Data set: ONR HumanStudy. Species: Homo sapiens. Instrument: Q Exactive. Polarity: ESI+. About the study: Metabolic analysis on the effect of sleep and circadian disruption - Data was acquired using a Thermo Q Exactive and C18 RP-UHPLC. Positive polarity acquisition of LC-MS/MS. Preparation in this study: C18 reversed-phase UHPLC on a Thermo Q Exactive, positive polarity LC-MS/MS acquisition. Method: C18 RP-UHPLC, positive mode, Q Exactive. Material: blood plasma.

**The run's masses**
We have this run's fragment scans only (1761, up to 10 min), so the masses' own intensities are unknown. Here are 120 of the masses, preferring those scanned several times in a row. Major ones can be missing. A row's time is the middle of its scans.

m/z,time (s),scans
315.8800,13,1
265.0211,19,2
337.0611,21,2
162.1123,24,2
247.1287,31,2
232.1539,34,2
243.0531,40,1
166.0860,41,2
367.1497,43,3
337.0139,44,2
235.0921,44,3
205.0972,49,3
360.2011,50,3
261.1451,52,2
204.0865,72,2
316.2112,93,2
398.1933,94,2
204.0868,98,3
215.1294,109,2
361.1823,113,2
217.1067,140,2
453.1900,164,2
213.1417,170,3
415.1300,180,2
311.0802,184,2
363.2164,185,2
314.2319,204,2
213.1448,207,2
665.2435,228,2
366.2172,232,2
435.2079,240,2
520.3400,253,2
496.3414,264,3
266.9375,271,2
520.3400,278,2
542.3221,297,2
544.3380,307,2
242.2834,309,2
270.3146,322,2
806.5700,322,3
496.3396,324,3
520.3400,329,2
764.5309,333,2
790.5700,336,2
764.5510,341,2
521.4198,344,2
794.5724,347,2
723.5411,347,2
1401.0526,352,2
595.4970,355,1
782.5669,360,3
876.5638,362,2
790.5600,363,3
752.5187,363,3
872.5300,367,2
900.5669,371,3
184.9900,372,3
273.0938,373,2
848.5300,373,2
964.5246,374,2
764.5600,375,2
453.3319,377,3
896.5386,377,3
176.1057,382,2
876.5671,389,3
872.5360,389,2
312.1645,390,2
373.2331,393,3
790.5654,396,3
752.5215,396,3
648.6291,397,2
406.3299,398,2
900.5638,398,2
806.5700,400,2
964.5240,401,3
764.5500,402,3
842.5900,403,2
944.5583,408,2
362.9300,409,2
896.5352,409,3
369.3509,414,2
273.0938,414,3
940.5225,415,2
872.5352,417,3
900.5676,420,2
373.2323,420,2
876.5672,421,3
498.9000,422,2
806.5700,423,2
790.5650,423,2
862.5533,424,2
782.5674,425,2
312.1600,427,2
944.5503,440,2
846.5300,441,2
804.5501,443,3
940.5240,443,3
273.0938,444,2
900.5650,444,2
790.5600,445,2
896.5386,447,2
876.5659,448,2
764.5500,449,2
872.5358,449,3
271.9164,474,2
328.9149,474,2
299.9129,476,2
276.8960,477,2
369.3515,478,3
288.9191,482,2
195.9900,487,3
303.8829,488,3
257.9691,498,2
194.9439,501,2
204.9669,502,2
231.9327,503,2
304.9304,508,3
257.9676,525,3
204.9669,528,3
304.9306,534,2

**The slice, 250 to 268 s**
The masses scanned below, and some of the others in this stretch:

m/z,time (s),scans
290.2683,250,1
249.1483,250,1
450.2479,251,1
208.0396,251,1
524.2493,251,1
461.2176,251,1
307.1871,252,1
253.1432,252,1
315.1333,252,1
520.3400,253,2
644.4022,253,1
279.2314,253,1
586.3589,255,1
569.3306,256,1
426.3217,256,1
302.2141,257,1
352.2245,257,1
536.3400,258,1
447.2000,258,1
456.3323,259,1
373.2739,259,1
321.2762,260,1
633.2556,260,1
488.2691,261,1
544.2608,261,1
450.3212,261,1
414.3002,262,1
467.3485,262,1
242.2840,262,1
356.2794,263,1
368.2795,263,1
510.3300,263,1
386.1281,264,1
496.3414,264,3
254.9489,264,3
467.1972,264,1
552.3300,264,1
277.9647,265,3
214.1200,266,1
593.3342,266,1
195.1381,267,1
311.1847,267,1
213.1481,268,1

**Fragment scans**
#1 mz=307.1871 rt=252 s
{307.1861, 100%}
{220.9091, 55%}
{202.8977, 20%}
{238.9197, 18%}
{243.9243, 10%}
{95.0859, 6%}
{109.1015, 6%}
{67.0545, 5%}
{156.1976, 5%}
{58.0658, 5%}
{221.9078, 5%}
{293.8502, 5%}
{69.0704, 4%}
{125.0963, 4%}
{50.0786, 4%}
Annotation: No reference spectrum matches. No formula scored well. By mass alone: 125.0963 C8H13O+, 109.1015 C8H13+, 95.0859 C7H11+, 69.0704 C5H9+, 67.0545 C5H7+, 58.0658 C3H8N+.

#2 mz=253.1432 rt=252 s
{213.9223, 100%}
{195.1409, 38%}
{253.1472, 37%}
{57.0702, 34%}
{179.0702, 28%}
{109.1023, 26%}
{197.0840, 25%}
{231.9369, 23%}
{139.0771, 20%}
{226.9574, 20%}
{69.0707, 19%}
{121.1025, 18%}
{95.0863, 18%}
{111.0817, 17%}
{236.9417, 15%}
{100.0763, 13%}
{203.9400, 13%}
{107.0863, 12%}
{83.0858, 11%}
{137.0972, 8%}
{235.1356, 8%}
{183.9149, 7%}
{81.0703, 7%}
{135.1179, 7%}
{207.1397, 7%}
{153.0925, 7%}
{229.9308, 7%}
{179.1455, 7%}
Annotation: Ion formula C14H21O4+; adduct and structure open. A better scan would help confirm this. Some main peaks are unassigned, so the spectrum may be mixed.

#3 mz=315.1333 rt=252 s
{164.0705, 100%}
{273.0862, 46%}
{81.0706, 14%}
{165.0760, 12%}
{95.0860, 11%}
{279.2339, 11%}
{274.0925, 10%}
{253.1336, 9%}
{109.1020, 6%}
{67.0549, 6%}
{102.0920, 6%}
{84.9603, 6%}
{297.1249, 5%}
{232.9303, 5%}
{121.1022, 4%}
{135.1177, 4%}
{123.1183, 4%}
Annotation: Ion C17H19N2O4+, likely [M+H]+ of C17H18N2O4; structure open. A better scan would help confirm this.
Fragment ions: 67.0549: C5H7+; 81.0706: C6H9+; 95.0860: C7H11+; 102.0920: C5H12NO+; 109.1020: C8H13+; 135.1177: C10H15+; 164.0705: C9H10NO2+; 253.1336: C16H17N2O+ (loss of CH2O3); 273.0862: C14H13N2O4+ (loss of C3H6); 297.1249: C17H17N2O3+ (loss of H2O)

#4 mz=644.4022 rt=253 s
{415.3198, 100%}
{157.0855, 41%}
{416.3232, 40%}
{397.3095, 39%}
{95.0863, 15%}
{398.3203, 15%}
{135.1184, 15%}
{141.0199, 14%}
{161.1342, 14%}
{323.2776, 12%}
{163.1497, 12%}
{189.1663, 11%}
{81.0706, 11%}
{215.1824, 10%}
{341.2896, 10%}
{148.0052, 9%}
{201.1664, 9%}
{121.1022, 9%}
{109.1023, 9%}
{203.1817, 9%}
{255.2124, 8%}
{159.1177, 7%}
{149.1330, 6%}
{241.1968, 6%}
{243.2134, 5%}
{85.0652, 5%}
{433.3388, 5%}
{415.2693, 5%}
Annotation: Best ion formula, uncertain: C33H58NO11+. Another ion of the same compound would help confirm this.
Fragment ions: 81.0706: C6H9+; 85.0652: C5H9O+; 95.0863: C7H11+; 149.1330: C11H17+; 157.0855: C8H13O3+; 159.1177: C12H15+; 415.2693: C22H39O7+; 415.3198: C27H43O3+

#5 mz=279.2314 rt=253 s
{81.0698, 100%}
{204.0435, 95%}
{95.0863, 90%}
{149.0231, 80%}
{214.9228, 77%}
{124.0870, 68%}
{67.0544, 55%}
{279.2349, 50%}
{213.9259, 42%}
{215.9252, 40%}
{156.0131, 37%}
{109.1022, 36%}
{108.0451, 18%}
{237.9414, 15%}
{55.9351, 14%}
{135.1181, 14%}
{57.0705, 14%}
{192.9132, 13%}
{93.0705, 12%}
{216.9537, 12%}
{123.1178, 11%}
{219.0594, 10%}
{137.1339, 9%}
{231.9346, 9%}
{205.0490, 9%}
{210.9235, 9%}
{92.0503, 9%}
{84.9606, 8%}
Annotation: Ion formula C18H31O2+; adduct and structure open.

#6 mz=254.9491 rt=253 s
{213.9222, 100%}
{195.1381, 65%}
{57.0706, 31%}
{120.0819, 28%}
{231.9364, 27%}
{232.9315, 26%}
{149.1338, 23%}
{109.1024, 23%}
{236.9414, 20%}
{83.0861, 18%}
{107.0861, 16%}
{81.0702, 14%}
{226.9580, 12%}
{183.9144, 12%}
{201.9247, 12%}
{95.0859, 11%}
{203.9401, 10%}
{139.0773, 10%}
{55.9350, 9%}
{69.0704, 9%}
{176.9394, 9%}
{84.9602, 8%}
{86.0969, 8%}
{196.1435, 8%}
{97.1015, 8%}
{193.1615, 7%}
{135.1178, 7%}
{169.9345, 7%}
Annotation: Likely inorganic or metal-containing ion. A better scan would help confirm this.

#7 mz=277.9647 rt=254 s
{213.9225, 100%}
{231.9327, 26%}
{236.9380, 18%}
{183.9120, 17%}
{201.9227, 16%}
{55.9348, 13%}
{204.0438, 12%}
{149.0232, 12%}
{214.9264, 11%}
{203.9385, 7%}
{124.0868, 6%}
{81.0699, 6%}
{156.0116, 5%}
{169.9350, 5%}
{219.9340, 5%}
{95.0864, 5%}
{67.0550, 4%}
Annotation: Likely inorganic or metal-containing ion.

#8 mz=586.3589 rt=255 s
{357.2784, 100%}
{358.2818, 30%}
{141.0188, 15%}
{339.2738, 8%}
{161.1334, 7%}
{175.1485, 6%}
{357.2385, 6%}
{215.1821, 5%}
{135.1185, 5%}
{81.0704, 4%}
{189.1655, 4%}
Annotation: Tentatively chenodeoxycholoyl-24-O-(beta-glucuronate), CC(CCC(=O)OC1OC(C(=O)O)C(O)C(O)C1O)C1CCC2C3C(O)CC4CC(O)CCC4(C)C3CCC12C or a related isomer (C30H48O10, [M+NH4]+). A better scan would help confirm this.
Possible structures for C30H48O10 [M+NH4]+ (probability): chenodeoxycholoyl-24-O-(beta-glucuronate), CC(CCC(=O)OC1OC(C(=O)O)C(O)C(O)C1O)C1CCC2C3C(O)CC4CC(O)CCC4(C)C3CCC12C (21%); hyodeoxycholate 6-O-(beta-glucuronate), CC(CCC(=O)O)C1CCC2C3CC(OC4OC(C(=O)O)C(O)C(O)C4O)C4CC(O)CCC4(C)C3CCC12C (8%); CC(CCC(=O)O)C1CCC2C3C(O)CC4CC(OC5OC(C(=O)O)C(O)C(O)C5O)CCC4(C)C3CCC12C (6%); deoxycholic acid 3-glucuronide, CC(CCC(=O)O)C1CCC2C3CCC4CC(OC5OC(C(=O)O)C(O)C(O)C5O)CCC4(C)C3CC(O)C12C (5%); deoxycholoyl-24-O-(beta-glucuronate), CC(CCC(=O)OC1OC(C(=O)O)C(O)C(O)C1O)C1CCC2C3CCC4CC(O)CCC4(C)C3CC(O)C12C (4%); other (56%)
Fragment ions: 81.0704: C6H9+; 141.0188: C6H5O4+; 175.1485: C13H19+; 357.2784: C24H37O2+

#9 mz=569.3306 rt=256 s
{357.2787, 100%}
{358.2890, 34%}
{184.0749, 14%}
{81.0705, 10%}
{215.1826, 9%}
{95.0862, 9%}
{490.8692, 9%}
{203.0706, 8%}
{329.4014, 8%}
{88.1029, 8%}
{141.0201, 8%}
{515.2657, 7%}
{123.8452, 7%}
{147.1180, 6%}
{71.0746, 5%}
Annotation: Elutes with scan 8, and the two masses fit one molecule, C30H48O10, as [M+NH4]+ there and [M+H]+ here. That would make the ion C30H49O10+.
Fragment ions: 81.0705: C6H9+; 95.0862: C7H11+; 203.0706: C12H11O3+; 357.2787: C24H37O2+

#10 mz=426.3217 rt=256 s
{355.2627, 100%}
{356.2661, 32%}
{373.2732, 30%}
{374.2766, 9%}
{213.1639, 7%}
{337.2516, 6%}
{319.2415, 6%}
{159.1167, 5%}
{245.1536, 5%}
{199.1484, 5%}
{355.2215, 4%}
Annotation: [M+NH4]+, C24H40O5, CC(CCC(=O)O)C1CCC2C3C(O)CC4CC(O)CCC4(C)C3CC(O)C12C, cholic acid [level 2].
Fragment ions: 159.1167: C12H15+; 199.1484: C15H19+; 213.1639: C16H21+; 337.2516: C24H33O+; 355.2627: C24H35O2+; 373.2732: C24H37O3+ (loss of 2 H2O + NH3)

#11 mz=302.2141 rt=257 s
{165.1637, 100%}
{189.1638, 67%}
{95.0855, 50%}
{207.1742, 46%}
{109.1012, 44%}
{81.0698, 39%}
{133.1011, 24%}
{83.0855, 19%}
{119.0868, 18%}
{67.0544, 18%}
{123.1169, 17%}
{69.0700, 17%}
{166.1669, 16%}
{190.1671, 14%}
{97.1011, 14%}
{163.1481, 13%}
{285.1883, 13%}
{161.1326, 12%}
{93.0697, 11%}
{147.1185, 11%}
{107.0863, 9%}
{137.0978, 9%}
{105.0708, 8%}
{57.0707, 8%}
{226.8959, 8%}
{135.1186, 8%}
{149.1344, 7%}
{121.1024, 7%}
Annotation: Best ion formula, uncertain: C16H32NO2S+.
Fragment ions: 57.0707: C4H9+; 67.0544: C5H7+; 69.0700: C5H9+; 81.0698: C6H9+; 83.0855: C6H11+; 93.0697: C7H9+; 95.0855: C7H11+; 97.1011: C7H13+; 105.0708: C8H9+; 107.0863: C8H11+; 109.1012: C8H13+; 123.1169: C9H15+; 133.1011: C10H13+; 161.1326: C12H17+; 163.1481: C12H19+; 165.1637: C12H21+; 189.1638: C14H21+; 207.1742: C14H23O+; 285.1883: C16H29O2S+ (loss of NH3)

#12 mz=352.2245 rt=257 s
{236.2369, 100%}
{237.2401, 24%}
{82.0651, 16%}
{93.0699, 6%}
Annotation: Ion formula C16H35NO5P+; adduct and structure open.

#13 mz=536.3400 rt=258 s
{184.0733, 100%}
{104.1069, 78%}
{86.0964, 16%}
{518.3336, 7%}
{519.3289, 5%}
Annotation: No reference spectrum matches. No formula scored well. By mass alone: 104.1069 C5H14NO+, 86.0964 C5H12N+. Often a marker: 104.1069 (choline); isomers are possible.

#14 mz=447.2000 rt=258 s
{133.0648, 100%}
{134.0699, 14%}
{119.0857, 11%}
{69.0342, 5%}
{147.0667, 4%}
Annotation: Ion C24H31O8+, likely [M+H]+ of C24H30O8; structure open. Class: Benzene and substituted derivatives.
Fragment ions: 69.0342: C4H5O+; 119.0857: C9H11+; 133.0648: C9H9O+

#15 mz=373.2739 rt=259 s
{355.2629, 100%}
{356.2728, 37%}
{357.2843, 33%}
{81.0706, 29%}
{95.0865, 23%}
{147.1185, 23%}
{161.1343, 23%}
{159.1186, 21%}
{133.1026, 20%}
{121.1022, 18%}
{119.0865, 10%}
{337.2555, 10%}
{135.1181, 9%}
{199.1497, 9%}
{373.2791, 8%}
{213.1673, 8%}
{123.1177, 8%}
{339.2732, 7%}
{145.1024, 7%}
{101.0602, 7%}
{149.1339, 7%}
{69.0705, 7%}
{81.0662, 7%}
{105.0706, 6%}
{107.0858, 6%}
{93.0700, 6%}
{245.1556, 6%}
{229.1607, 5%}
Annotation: Elutes with scan 10, and together they fit one molecule, C24H40O5, as [M+NH4]+ there and [M+H-2H2O]+ here. The ion is then C24H37O3+.
Possible structures (probability): Muricholic acid, CC(CCC(=O)O)C1CCC2C3C(O)C(O)C4CC(O)CCC4(C)C3CCC12C as [M+H-2H2O]+ (8%); 3a,7k-chenodeoxy-cholic-acid, CC(CCC(=O)O)C1CCC2C3C(=O)CC4CC(O)CCC4(C)C3CCC12C as [M+H-H2O]+ (7%); other (85%)
Fragment ions: 69.0705: C5H9+; 81.0706: C6H9+; 93.0700: C7H9+; 95.0865: C7H11+; 101.0602: C5H9O2+; 105.0706: C8H9+; 107.0858: C8H11+; 123.1177: C9H15+; 355.2629: C24H35O2+ (loss of H2O); 356.2728: C24H36O2+•

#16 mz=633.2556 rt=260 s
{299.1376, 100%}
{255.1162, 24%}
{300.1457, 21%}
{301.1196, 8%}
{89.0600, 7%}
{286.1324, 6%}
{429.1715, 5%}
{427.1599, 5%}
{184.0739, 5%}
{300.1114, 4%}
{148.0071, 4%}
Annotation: Best ion formula, uncertain: C33H37N4O9+. The call may need more than this one scan.
Fragment ions: 255.1162: C20H15+; 286.1324: C19H16N3+; 299.1376: C17H19N2O3+; 300.1114: C19H14N3O+; 300.1457: C14H22NO6+; 301.1196: C16H17N2O4+; 427.1599: C21H23N4O6+

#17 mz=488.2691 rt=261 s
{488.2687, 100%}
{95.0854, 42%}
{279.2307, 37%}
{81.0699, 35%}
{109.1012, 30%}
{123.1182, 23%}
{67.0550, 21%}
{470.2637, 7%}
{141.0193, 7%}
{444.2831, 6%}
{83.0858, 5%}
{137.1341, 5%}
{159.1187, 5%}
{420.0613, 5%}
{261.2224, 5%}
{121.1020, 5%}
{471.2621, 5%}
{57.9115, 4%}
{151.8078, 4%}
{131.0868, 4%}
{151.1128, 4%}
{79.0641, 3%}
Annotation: Tentatively CN(C)c1ccc(C(O)(c2ccc(N(C)C)cc2)c2ccc(Nc3ccccc3)c3ccccc23)cc1 (C33H33N3O, [M+H]+). A better scan would help confirm this.
Possible structures for C33H33N3O [M+H]+ (probability): CN(C)c1ccc(C(O)(c2ccc(N(C)C)cc2)c2ccc(Nc3ccccc3)c3ccccc23)cc1 (60%); other (40%)
Fragment ions: 67.0550: C5H7+; 81.0699: C6H9+; 83.0858: C6H11+; 95.0854: C7H11+; 109.1012: C8H13+; 121.1020: C9H13+; 488.2687: precursor

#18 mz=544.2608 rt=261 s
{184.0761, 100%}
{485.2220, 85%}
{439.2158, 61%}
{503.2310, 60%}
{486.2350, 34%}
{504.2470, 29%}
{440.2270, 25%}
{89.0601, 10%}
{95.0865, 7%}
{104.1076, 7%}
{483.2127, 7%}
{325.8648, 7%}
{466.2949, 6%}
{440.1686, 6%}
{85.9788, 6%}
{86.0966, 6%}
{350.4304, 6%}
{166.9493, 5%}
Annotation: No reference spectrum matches. No formula scored well. By mass alone: 104.1076 C5H14NO+, 89.0601 C4H9O2+, 86.0966 C5H12N+.

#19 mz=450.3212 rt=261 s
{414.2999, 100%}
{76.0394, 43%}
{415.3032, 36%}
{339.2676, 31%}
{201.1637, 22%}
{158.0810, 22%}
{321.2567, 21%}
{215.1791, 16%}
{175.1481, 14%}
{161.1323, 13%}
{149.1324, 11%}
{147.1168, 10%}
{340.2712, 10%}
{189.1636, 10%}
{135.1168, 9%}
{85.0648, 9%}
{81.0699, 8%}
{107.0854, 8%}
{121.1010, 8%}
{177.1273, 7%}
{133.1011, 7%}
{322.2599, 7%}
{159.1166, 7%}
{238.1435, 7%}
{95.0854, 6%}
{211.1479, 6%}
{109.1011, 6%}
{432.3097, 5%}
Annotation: C26H43NO5, seen as [M+H]+. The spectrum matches Glycoursodeoxycholic acid, CC(CCC(=O)NCC(=O)O)C1CCC2C3C(O)CC4CC(O)CCC4(C)C3CCC12C (MSI level 2). A positional isomer or stereoisomer could give the same spectrum.
Fragment ions: 76.0394: C2H6NO2+; 81.0699: C6H9+; 85.0648: C5H9O+; 95.0854: C7H11+; 107.0854: C8H11+; 109.1011: C8H13+; 121.1010: C9H13+; 133.1011: C10H13+; 135.1168: C10H15+; 147.1168: C11H15+; 149.1324: C11H17+; 158.0810: C7H12NO3+ (*C(C)CCC(=O)NCC(=O)O); 159.1166: C12H15+; 161.1323: C12H17+; 175.1481: C13H19+; 177.1273: C12H17O+; 189.1636: C14H21+; 201.1637: C15H21+; 211.1479: C16H19+; 215.1791: C16H23+; 238.1435: C13H20NO3+; 321.2567: C24H33+; 339.2676: C24H35O+; 414.2999: C26H40NO3+ (loss of 2 H2O); 432.3097: C26H42NO4+ (loss of H2O)

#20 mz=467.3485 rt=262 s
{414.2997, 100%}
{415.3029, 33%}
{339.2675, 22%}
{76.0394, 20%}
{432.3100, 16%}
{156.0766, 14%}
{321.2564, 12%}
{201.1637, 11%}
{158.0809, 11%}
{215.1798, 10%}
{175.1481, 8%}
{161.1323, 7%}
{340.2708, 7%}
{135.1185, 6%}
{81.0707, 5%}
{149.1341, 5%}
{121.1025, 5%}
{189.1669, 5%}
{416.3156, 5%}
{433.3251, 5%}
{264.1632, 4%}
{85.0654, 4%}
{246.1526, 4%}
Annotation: Appears at about the same time as scan 19, and together they fit one molecule, C26H43NO5, as [M+H]+ there and [M+NH4]+ here. [M+NH4]+ of C26H43NO5; probably Glycoursodeoxycholic acid, CC(CCC(=O)NCC(=O)O)C1CCC2C3C(O)CC4CC(O)CCC4(C)C3CCC12C or a near isomer. Class: Steroids and steroid derivatives.
Fragment ions: 76.0394: C2H6NO2+; 81.0707: C6H9+; 85.0654: C5H9O+; 158.0809: C7H12NO3+; 161.1323: C12H17+; 175.1481: C13H19+; 201.1637: C15H21+; 215.1798: C16H23+; 321.2564: C24H33+; 339.2675: C24H35O+; 414.2997: C26H40NO3+ (loss of 2 H2O + NH3); 432.3100: C26H42NO4+ (loss of H2O + NH3)

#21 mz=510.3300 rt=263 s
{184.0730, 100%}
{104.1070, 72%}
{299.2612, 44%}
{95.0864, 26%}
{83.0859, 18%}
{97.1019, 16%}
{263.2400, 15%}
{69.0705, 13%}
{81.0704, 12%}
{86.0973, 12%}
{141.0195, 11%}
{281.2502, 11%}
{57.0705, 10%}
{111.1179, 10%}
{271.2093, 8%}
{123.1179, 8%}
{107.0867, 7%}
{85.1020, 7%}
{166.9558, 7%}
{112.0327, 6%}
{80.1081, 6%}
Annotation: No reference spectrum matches. No formula scored well. By mass alone: 104.1070 C5H14NO+, 97.1019 C7H13+, 95.0864 C7H11+, 86.0973 C5H12N+, 85.1020 C6H13+, 83.0859 C6H11+, 81.0704 C6H9+, 69.0705 C5H9+, 57.0705 C4H9+. Often a marker: 104.1070 (choline); isomers are possible.

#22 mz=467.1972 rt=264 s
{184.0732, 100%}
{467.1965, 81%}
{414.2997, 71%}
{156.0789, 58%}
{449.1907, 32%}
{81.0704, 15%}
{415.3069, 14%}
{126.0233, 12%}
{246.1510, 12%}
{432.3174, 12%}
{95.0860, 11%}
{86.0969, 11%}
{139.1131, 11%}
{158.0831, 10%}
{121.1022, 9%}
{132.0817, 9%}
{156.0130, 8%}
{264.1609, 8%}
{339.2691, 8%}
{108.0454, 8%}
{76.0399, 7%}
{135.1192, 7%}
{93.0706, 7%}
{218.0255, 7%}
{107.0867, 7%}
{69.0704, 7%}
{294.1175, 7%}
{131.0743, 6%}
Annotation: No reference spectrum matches. No formula scored well. By mass alone: 132.0817 C9H10N+, 95.0860 C7H11+, 93.0706 C7H9+, 86.0969 C5H12N+, 81.0704 C6H9+, 76.0399 C2H6NO2+, 69.0704 C5H9+.

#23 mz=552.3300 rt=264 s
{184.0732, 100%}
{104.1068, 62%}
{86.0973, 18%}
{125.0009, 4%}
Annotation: A weak lead: LPC 18:2;O2, C26H50NO9P, [M+H]+.
Fragment ions: 86.0973: C5H12N+; 104.1068: C5H14NO+; 184.0732: C5H15NO4P+

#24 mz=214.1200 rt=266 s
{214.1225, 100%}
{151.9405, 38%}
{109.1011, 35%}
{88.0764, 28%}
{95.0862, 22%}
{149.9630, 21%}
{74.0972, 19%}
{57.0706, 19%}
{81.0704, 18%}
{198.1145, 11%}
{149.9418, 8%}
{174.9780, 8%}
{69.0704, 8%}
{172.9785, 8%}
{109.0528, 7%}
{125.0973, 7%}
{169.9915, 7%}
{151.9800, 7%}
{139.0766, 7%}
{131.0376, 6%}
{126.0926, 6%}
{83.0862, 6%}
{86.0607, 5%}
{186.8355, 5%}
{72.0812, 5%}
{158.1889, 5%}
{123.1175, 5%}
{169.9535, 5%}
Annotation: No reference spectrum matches. No formula scored well. By mass alone: 123.1175 C9H15+, 109.1011 C8H13+, 95.0862 C7H11+, 88.0764 C4H10NO+, 86.0607 C4H8NO+, 83.0862 C6H11+, 81.0704 C6H9+, 74.0972 C4H12N+, 72.0812 C4H10N+, 69.0704 C5H9+, 57.0706 C4H9+.

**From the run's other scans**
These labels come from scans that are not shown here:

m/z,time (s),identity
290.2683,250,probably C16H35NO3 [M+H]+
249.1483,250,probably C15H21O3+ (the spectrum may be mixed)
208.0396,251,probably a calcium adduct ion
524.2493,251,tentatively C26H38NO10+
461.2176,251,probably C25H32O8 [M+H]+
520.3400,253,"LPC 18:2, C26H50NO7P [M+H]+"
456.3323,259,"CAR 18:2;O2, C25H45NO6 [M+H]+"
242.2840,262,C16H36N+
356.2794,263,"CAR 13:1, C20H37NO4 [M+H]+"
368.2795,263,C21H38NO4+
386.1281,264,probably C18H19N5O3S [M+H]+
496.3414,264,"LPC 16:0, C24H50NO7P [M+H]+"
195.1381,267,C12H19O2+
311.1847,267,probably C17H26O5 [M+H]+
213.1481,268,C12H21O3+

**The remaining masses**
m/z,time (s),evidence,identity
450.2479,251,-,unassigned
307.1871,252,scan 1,unassigned
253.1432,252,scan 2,probably C14H21O4+ (the spectrum may be mixed)
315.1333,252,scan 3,probably C17H18N2O4 [M+H]+
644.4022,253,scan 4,tentatively C33H58NO11+
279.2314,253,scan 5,probably C18H31O2+
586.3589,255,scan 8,"tentatively chenodeoxycholoyl-24-O-(beta-glucuronate) or an isomer, C30H48O10 [M+NH4]+"
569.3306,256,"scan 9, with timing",probably [M+H]+ of the molecule that gives 586.3589 (tentatively chenodeoxycholoyl-24-O-(beta-glucuronate) or an isomer)
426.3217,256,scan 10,"putatively cholic acid, C24H40O5 [M+NH4]+"
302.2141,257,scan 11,tentatively C16H32NO2S+
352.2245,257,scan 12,probably C16H35NO5P+
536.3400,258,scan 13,unassigned
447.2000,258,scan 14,probably C24H30O8 [M+H]+
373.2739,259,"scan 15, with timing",probably [M+H-2H2O]+ of the molecule that gives 426.3217 (putatively cholic acid)
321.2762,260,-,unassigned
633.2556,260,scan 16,tentatively C33H37N4O9+
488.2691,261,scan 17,"tentatively CN(C)c1ccc(C(O)(c2ccc(N(C)C)cc2)c2ccc(Nc3ccccc3)c3ccccc23)cc1, C33H33N3O [M+H]+"
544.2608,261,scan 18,unassigned
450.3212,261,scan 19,"putatively Glycoursodeoxycholic acid, C26H43NO5 [M+H]+"
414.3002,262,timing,probably [M+H-2H2O]+ of the molecule that gives 450.3212 (putatively Glycoursodeoxycholic acid)
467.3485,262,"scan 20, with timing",probably [M+NH4]+ of the molecule that gives 450.3212 (putatively Glycoursodeoxycholic acid)
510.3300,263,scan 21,unassigned
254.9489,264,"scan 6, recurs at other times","probably an inorganic or metal-containing ion (perhaps background, or a peak's tail)"
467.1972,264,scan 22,unassigned
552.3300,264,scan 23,"tentatively LPC 18:2;O2, C26H50NO9P [M+H]+"
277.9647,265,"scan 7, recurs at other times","probably an inorganic or metal-containing ion (perhaps background, or a peak's tail)"
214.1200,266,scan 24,unassigned
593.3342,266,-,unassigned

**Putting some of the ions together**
- At 255 s, 2 masses probably come from one molecule, tentatively chenodeoxycholoyl-24-O-(beta-glucuronate) or an isomer (C30H48O10): 586.3589 [M+NH4]+ and 569.3306 [M+H]+.
- At 256 s, 2 masses probably come from one molecule, putatively cholic acid (C24H40O5): 426.3217 [M+NH4]+ and 373.2739 [M+H-2H2O]+.
- At 261 s, 3 masses probably come from one molecule, putatively Glycoursodeoxycholic acid (C26H43NO5): 450.3212 [M+H]+, 467.3485 [M+NH4]+ and 414.3002 [M+H-2H2O]+.